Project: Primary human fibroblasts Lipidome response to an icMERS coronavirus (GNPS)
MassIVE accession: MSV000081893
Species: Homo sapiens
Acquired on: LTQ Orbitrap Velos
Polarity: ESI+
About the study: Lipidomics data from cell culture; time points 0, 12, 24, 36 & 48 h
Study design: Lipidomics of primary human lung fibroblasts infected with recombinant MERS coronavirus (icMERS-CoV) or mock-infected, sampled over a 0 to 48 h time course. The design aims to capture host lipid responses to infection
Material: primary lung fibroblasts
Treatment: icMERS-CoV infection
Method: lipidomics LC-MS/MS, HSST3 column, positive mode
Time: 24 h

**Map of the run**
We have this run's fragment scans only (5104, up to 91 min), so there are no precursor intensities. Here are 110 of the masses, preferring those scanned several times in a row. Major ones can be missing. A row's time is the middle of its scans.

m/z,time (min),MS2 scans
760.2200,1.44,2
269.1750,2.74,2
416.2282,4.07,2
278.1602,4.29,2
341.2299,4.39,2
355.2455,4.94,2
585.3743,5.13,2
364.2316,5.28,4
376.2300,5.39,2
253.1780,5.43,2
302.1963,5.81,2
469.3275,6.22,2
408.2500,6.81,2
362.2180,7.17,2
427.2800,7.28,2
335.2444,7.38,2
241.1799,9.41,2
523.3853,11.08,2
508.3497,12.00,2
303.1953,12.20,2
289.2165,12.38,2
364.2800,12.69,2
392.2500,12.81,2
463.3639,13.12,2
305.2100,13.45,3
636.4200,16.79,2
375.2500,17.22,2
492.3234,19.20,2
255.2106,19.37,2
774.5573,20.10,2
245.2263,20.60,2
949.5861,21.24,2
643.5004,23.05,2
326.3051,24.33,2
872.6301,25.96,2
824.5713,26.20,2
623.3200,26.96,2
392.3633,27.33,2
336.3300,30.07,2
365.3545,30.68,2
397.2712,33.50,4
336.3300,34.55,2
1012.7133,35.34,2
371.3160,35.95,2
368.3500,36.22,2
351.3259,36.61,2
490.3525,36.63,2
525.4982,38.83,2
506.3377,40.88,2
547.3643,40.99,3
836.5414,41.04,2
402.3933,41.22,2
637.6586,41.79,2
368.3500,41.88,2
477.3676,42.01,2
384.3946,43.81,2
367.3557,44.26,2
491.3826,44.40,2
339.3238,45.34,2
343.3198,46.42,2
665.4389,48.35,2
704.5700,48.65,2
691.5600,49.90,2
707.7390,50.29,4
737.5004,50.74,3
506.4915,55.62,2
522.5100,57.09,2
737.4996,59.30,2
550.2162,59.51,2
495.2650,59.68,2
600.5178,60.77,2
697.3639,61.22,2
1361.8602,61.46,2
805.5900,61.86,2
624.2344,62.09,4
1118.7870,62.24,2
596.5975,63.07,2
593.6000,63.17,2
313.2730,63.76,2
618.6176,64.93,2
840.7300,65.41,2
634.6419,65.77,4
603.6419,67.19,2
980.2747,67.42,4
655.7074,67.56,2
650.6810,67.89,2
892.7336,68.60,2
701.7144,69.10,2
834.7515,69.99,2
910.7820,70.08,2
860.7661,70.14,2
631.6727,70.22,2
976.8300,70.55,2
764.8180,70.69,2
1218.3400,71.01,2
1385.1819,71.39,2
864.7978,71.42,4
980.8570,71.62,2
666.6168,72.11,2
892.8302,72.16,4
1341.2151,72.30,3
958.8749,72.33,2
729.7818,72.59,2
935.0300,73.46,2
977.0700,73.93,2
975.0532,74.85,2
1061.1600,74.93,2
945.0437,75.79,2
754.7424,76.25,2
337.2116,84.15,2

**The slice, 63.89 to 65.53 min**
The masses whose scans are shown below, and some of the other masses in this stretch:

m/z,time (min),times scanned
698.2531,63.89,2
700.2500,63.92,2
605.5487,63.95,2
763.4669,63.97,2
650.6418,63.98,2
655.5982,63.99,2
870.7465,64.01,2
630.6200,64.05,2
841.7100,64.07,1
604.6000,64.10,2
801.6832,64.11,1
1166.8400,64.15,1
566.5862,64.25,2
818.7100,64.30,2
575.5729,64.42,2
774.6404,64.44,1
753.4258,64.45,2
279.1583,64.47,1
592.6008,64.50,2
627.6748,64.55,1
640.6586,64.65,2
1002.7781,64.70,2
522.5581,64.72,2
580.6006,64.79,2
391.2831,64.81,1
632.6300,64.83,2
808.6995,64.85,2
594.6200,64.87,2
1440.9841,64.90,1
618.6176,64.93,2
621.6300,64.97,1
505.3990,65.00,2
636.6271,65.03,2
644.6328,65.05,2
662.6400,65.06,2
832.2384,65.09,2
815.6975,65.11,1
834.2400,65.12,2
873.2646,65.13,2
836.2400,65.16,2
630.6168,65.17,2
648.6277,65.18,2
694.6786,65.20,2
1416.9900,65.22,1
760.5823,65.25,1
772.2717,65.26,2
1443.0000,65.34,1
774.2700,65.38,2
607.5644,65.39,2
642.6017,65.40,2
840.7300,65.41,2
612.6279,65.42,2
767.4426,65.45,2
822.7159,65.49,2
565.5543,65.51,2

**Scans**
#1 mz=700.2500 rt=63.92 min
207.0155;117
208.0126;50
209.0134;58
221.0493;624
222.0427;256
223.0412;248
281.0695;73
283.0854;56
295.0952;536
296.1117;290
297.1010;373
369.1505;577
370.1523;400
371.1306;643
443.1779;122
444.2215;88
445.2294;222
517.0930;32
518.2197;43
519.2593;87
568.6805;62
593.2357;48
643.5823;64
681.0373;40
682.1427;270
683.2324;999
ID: Reads as siloxane background ion. A better scan would help confirm this. Confidence 0.93.

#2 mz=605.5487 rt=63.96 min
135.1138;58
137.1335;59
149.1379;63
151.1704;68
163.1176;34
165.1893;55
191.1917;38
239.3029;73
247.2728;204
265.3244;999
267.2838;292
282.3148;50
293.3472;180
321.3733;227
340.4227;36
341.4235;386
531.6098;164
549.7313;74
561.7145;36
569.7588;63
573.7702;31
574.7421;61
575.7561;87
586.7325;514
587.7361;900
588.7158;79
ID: Tentative composition C39H73O4+.

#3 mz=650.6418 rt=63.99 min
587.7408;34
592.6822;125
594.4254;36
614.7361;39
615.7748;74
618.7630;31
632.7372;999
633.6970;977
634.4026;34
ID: Tentative composition C42H84NO3+. A better scan would help confirm this. Some main peaks are unassigned, so the spectrum may be mixed.

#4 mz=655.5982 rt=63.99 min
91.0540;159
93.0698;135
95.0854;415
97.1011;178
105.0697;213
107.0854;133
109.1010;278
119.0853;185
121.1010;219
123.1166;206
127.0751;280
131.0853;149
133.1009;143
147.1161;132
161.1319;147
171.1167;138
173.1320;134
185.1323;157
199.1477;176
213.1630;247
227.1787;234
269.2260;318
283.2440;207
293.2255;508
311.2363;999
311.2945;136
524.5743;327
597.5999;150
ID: Tentative composition C42H80NaO3+. This ion alone may not settle the call. Confidence 0.73.
Peak formulas, by exact mass: 597.5999 C42H77O+; 311.2945 C20H39O2+; 269.2260 C20H29+; 227.1787 C17H23+; 213.1630 C16H21+; 199.1477 C15H19+; 185.1323 C14H17+; 173.1320 C13H17+; 171.1167 C13H15+; 161.1319 C12H17+; 147.1161 C11H15+; 133.1009 C10H13+; 131.0853 C10H11+; 127.0751 C7H11O2+; 123.1166 C9H15+; 121.1010 C9H13+; 119.0853 C9H11+; 109.1010 C8H13+; 107.0854 C8H11+; 105.0697 C8H9+; 97.1011 C7H13+; 95.0854 C7H11+; 93.0698 C7H9+; 91.0540 C7H7+

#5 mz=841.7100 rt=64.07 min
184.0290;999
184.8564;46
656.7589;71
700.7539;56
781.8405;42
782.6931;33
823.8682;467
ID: Likely formula C49H97N2O6P ([M+H]+, ion C49H98N2O6P+). A better scan would help confirm this. Confidence 0.76.

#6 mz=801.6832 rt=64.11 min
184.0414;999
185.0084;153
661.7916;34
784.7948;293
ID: Tentative composition C46H94N2O6P+. A better scan would help confirm this.

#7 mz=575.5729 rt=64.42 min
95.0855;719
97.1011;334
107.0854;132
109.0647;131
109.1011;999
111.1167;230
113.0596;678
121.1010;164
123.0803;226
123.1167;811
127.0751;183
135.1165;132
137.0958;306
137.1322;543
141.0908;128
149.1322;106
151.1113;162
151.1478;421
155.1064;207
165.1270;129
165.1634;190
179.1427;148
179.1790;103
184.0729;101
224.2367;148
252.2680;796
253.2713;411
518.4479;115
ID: Tentative composition C39H75O2+. Confidence 0.56.
Peak formulas, by exact mass: 179.1790 C13H23+; 179.1427 C12H19O+; 165.1634 C12H21+; 165.1270 C11H17O+; 155.1064 C9H15O2+; 151.1478 C11H19+; 151.1113 C10H15O+; 149.1322 C11H17+; 141.0908 C8H13O2+; 137.1322 C10H17+; 137.0958 C9H13O+; 135.1165 C10H15+; 127.0751 C7H11O2+; 123.1167 C9H15+; 123.0803 C8H11O+; 121.1010 C9H13+; 113.0596 C6H9O2+; 111.1167 C8H15+; 109.1011 C8H13+; 109.0647 C7H9O+; 107.0854 C8H11+; 97.1011 C7H13+; 95.0855 C7H11+

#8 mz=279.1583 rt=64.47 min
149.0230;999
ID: Likely formula C16H22O4 ([M+H]+, ion C16H23O4+). Confidence 0.73. Likely class: Benzene and substituted derivatives. A better scan would help confirm this.
Structure candidates for C16H22O4 [M+H]+, most likely first: 0.22 Diisobutyl phthalate, CC(C)COC(=O)c1ccccc1C(=O)OCC(C)C; 0.04 Dibutyl phthalate, CCCCOC(=O)c1ccccc1C(=O)OCCCC; 0.03 Octyl hydrogen phthalate, CCCCCCCCOC(=O)c1ccccc1C(=O)O; 0.71 something else
Peak formulas, by exact mass: 149.0230 C8H5O3+ (loss of C8H18O)

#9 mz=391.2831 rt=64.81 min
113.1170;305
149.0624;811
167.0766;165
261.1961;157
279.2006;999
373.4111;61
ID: Tentative composition C24H39O4+. A better scan would help confirm this. Some main peaks are unassigned, so the spectrum may be mixed.

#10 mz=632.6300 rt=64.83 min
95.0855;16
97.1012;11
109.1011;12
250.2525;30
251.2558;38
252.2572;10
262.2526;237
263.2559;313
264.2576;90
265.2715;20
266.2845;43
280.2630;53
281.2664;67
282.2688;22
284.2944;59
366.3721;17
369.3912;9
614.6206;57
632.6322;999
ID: Precursor loses H2O to 614.6206. Small ions: 95.0855 C7H11+.

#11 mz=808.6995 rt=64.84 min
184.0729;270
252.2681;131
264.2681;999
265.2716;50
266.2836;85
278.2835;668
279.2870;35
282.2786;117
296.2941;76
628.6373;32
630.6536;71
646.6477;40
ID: Likely formula C49H95NO8 ([M+H-H2O]+, ion C49H94NO7+). Confidence 0.81.
Peak formulas, by exact mass: 646.6477 C43H84NO2+ (loss of C6H10O5); 630.6536 C43H84NO+ (loss of C6H10O6); 296.2941 C19H38NO+; 282.2786 C18H36NO+; 278.2835 C19H36N+; 266.2836 C18H36N+; 264.2681 C18H34N+; 252.2681 C17H34N+

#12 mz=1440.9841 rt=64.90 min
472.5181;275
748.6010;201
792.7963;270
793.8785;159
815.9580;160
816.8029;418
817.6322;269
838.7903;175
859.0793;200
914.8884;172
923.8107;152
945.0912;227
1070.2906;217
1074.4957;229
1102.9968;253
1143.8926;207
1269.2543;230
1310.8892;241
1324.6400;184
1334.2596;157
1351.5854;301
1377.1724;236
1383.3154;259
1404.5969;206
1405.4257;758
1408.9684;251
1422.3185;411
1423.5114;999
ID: Tentative composition C79H144NO17P2+. Some main peaks are unassigned, so the spectrum may be mixed.

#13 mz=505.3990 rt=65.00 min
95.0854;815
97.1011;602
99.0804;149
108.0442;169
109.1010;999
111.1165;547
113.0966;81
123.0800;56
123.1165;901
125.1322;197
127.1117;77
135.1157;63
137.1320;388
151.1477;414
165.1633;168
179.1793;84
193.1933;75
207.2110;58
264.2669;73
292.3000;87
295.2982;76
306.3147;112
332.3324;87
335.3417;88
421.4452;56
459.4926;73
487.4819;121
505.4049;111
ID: Ranked ion formulas (unconfirmed): C30H53N2O4+, score 0.54. The first would be C30H52N2O4 as [M+H]+. Under C30H53N2O4+: assigned ions: 335.3417 C22H43N2+, 332.3324 C23H42N+, 306.3147 C21H40N+, 295.2982 C20H39O+, 292.3000 C20H38N+, 264.2669 C18H34N+, 207.2110 C15H27+, 193.1933 C14H25+, 179.1793 C13H23+, 165.1633 C12H21+, 151.1477 C11H19+, 137.1320 C10H17+, 135.1157 C10H15+, 127.1117 C8H15O+, 125.1322 C9H17+, 123.1165 C9H15+, 123.0800 C8H11O+, 113.0966 C7H13O+, 111.1165 C8H15+, 109.1010 C8H13+, 108.0442 C6H6NO+, 99.0804 C6H11O+, 97.1011 C7H13+, 95.0854 C7H11+.

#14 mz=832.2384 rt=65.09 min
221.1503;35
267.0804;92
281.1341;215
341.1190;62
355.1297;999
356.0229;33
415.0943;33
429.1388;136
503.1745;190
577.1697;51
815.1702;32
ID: Reads as siloxane background ion. A better scan would help confirm this. Confidence 0.93.

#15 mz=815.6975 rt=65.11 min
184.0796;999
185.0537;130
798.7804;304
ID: Tentative composition C47H96N2O6P+. A better scan would help confirm this. Some main peaks are unassigned, so the spectrum may be mixed.

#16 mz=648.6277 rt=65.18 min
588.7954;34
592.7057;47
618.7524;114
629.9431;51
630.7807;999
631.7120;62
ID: Composition C42H82NO3+; not identified further. A better scan would help confirm this.

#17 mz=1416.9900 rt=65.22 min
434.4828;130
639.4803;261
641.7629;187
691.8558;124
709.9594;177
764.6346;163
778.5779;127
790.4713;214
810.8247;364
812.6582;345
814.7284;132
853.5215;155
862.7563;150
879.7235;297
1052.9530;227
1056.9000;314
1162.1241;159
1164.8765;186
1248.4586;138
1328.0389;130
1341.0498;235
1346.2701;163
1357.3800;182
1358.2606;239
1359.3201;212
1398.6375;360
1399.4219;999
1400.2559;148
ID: Tentative composition C77H144NO17P2+. A better scan would help confirm this. Some main peaks are unassigned, so the spectrum may be mixed.

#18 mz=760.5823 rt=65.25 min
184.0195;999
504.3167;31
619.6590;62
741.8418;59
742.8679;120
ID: Tentative composition C42H83NO8P+. Some main peaks are unassigned, so the spectrum may be mixed.

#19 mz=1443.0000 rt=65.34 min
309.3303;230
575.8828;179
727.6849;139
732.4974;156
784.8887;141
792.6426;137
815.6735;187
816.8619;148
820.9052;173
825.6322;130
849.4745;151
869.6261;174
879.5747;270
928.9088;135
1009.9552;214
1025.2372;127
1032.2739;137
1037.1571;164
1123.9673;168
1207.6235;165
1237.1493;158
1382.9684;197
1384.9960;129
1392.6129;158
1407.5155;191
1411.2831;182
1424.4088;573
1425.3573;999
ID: Tentative composition C79H146NO17P2+. Some main peaks are unassigned, so the spectrum may be mixed.

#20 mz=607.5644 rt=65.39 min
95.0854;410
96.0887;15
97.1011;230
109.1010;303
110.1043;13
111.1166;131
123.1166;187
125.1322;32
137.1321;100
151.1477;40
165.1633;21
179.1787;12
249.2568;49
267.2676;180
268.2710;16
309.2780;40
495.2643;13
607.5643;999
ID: Composition C39H75O4+; not identified further. Confidence 1.00.
Peak formulas, by exact mass: 607.5643 C39H75O4+ precursor; 309.2780 C20H37O2+; 267.2676 C18H35O+; 249.2568 C18H33+; 165.1633 C12H21+; 151.1477 C11H19+; 137.1321 C10H17+; 125.1322 C9H17+; 123.1166 C9H15+; 111.1166 C8H15+; 109.1010 C8H13+; 97.1011 C7H13+; 95.0854 C7H11+

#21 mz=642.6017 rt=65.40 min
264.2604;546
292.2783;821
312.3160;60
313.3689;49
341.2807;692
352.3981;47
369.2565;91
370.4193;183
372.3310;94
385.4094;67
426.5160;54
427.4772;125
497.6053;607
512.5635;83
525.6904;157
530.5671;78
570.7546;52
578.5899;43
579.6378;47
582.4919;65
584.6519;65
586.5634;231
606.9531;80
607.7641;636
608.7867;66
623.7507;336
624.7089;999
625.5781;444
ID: Tentative composition C39H80NO5+.

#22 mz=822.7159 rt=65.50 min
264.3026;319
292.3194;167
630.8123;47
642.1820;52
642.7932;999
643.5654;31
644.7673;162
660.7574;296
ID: Composition C50H96NO7+; not identified further. A better scan would help confirm this. Some main peaks are unassigned, so the spectrum may be mixed.

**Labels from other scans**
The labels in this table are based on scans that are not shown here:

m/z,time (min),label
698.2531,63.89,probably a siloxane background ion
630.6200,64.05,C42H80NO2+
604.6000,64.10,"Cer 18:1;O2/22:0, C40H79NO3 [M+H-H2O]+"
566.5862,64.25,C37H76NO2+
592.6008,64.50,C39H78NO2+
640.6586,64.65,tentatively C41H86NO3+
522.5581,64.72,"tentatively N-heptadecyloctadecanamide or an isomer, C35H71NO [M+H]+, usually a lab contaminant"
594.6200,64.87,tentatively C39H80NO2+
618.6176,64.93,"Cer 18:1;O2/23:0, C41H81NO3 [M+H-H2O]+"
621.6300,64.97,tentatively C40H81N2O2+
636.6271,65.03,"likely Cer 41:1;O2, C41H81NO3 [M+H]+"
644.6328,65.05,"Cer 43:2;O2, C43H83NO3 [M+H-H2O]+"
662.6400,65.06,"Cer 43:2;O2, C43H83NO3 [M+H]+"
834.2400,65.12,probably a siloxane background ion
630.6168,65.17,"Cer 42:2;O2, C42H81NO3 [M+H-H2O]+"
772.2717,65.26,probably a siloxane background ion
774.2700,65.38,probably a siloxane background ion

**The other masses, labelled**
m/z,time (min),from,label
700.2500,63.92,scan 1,probably a siloxane background ion
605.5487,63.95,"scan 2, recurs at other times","tentatively C39H73O4+ (perhaps background, or a peak's tail)"
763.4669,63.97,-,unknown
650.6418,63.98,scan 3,tentatively C42H84NO3+ (the spectrum may be mixed)
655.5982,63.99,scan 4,tentatively C42H80NaO3+
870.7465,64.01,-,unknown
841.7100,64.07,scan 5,probably C49H97N2O6P [M+H]+
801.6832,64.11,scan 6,tentatively C46H94N2O6P+
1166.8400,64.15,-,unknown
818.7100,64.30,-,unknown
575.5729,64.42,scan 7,tentatively C39H75O2+
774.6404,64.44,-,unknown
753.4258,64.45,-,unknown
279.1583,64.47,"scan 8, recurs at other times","probably C16H22O4 [M+H]+ (perhaps background, or a peak's tail)"
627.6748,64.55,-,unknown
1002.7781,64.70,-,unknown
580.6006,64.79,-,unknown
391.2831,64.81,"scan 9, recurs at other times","tentatively C24H39O4+ (the spectrum may be mixed) (perhaps background, or a peak's tail)"
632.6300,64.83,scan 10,unknown
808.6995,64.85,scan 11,probably C49H95NO8 [M+H-H2O]+
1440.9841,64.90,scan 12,tentatively C79H144NO17P2+ (the spectrum may be mixed)
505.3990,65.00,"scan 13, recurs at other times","unknown (perhaps background, or a peak's tail)"
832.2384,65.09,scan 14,probably a siloxane background ion
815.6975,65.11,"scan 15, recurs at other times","tentatively C47H96N2O6P+ (the spectrum may be mixed) (perhaps background, or a peak's tail)"
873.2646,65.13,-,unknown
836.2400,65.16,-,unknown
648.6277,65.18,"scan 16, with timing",probably [M+H]+ of the molecule that gives 630.6168 (Cer 42:2;O2)
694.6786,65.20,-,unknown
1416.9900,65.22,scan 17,tentatively C77H144NO17P2+ (the spectrum may be mixed)
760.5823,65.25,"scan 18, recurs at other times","tentatively C42H83NO8P+ (the spectrum may be mixed) (perhaps background, or a peak's tail)"
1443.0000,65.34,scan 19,tentatively C79H146NO17P2+ (the spectrum may be mixed)
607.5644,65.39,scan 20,C39H75O4+
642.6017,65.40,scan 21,tentatively C39H80NO5+
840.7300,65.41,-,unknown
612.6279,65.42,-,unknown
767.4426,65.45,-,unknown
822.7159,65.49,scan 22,probably C50H96NO7+ (the spectrum may be mixed)
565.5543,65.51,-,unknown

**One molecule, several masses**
- At 65.17 min, 2 masses probably come from one molecule, Cer 42:2;O2 (C42H81NO3): 630.6168 [M+H-H2O]+ and 648.6277 [M+H]+.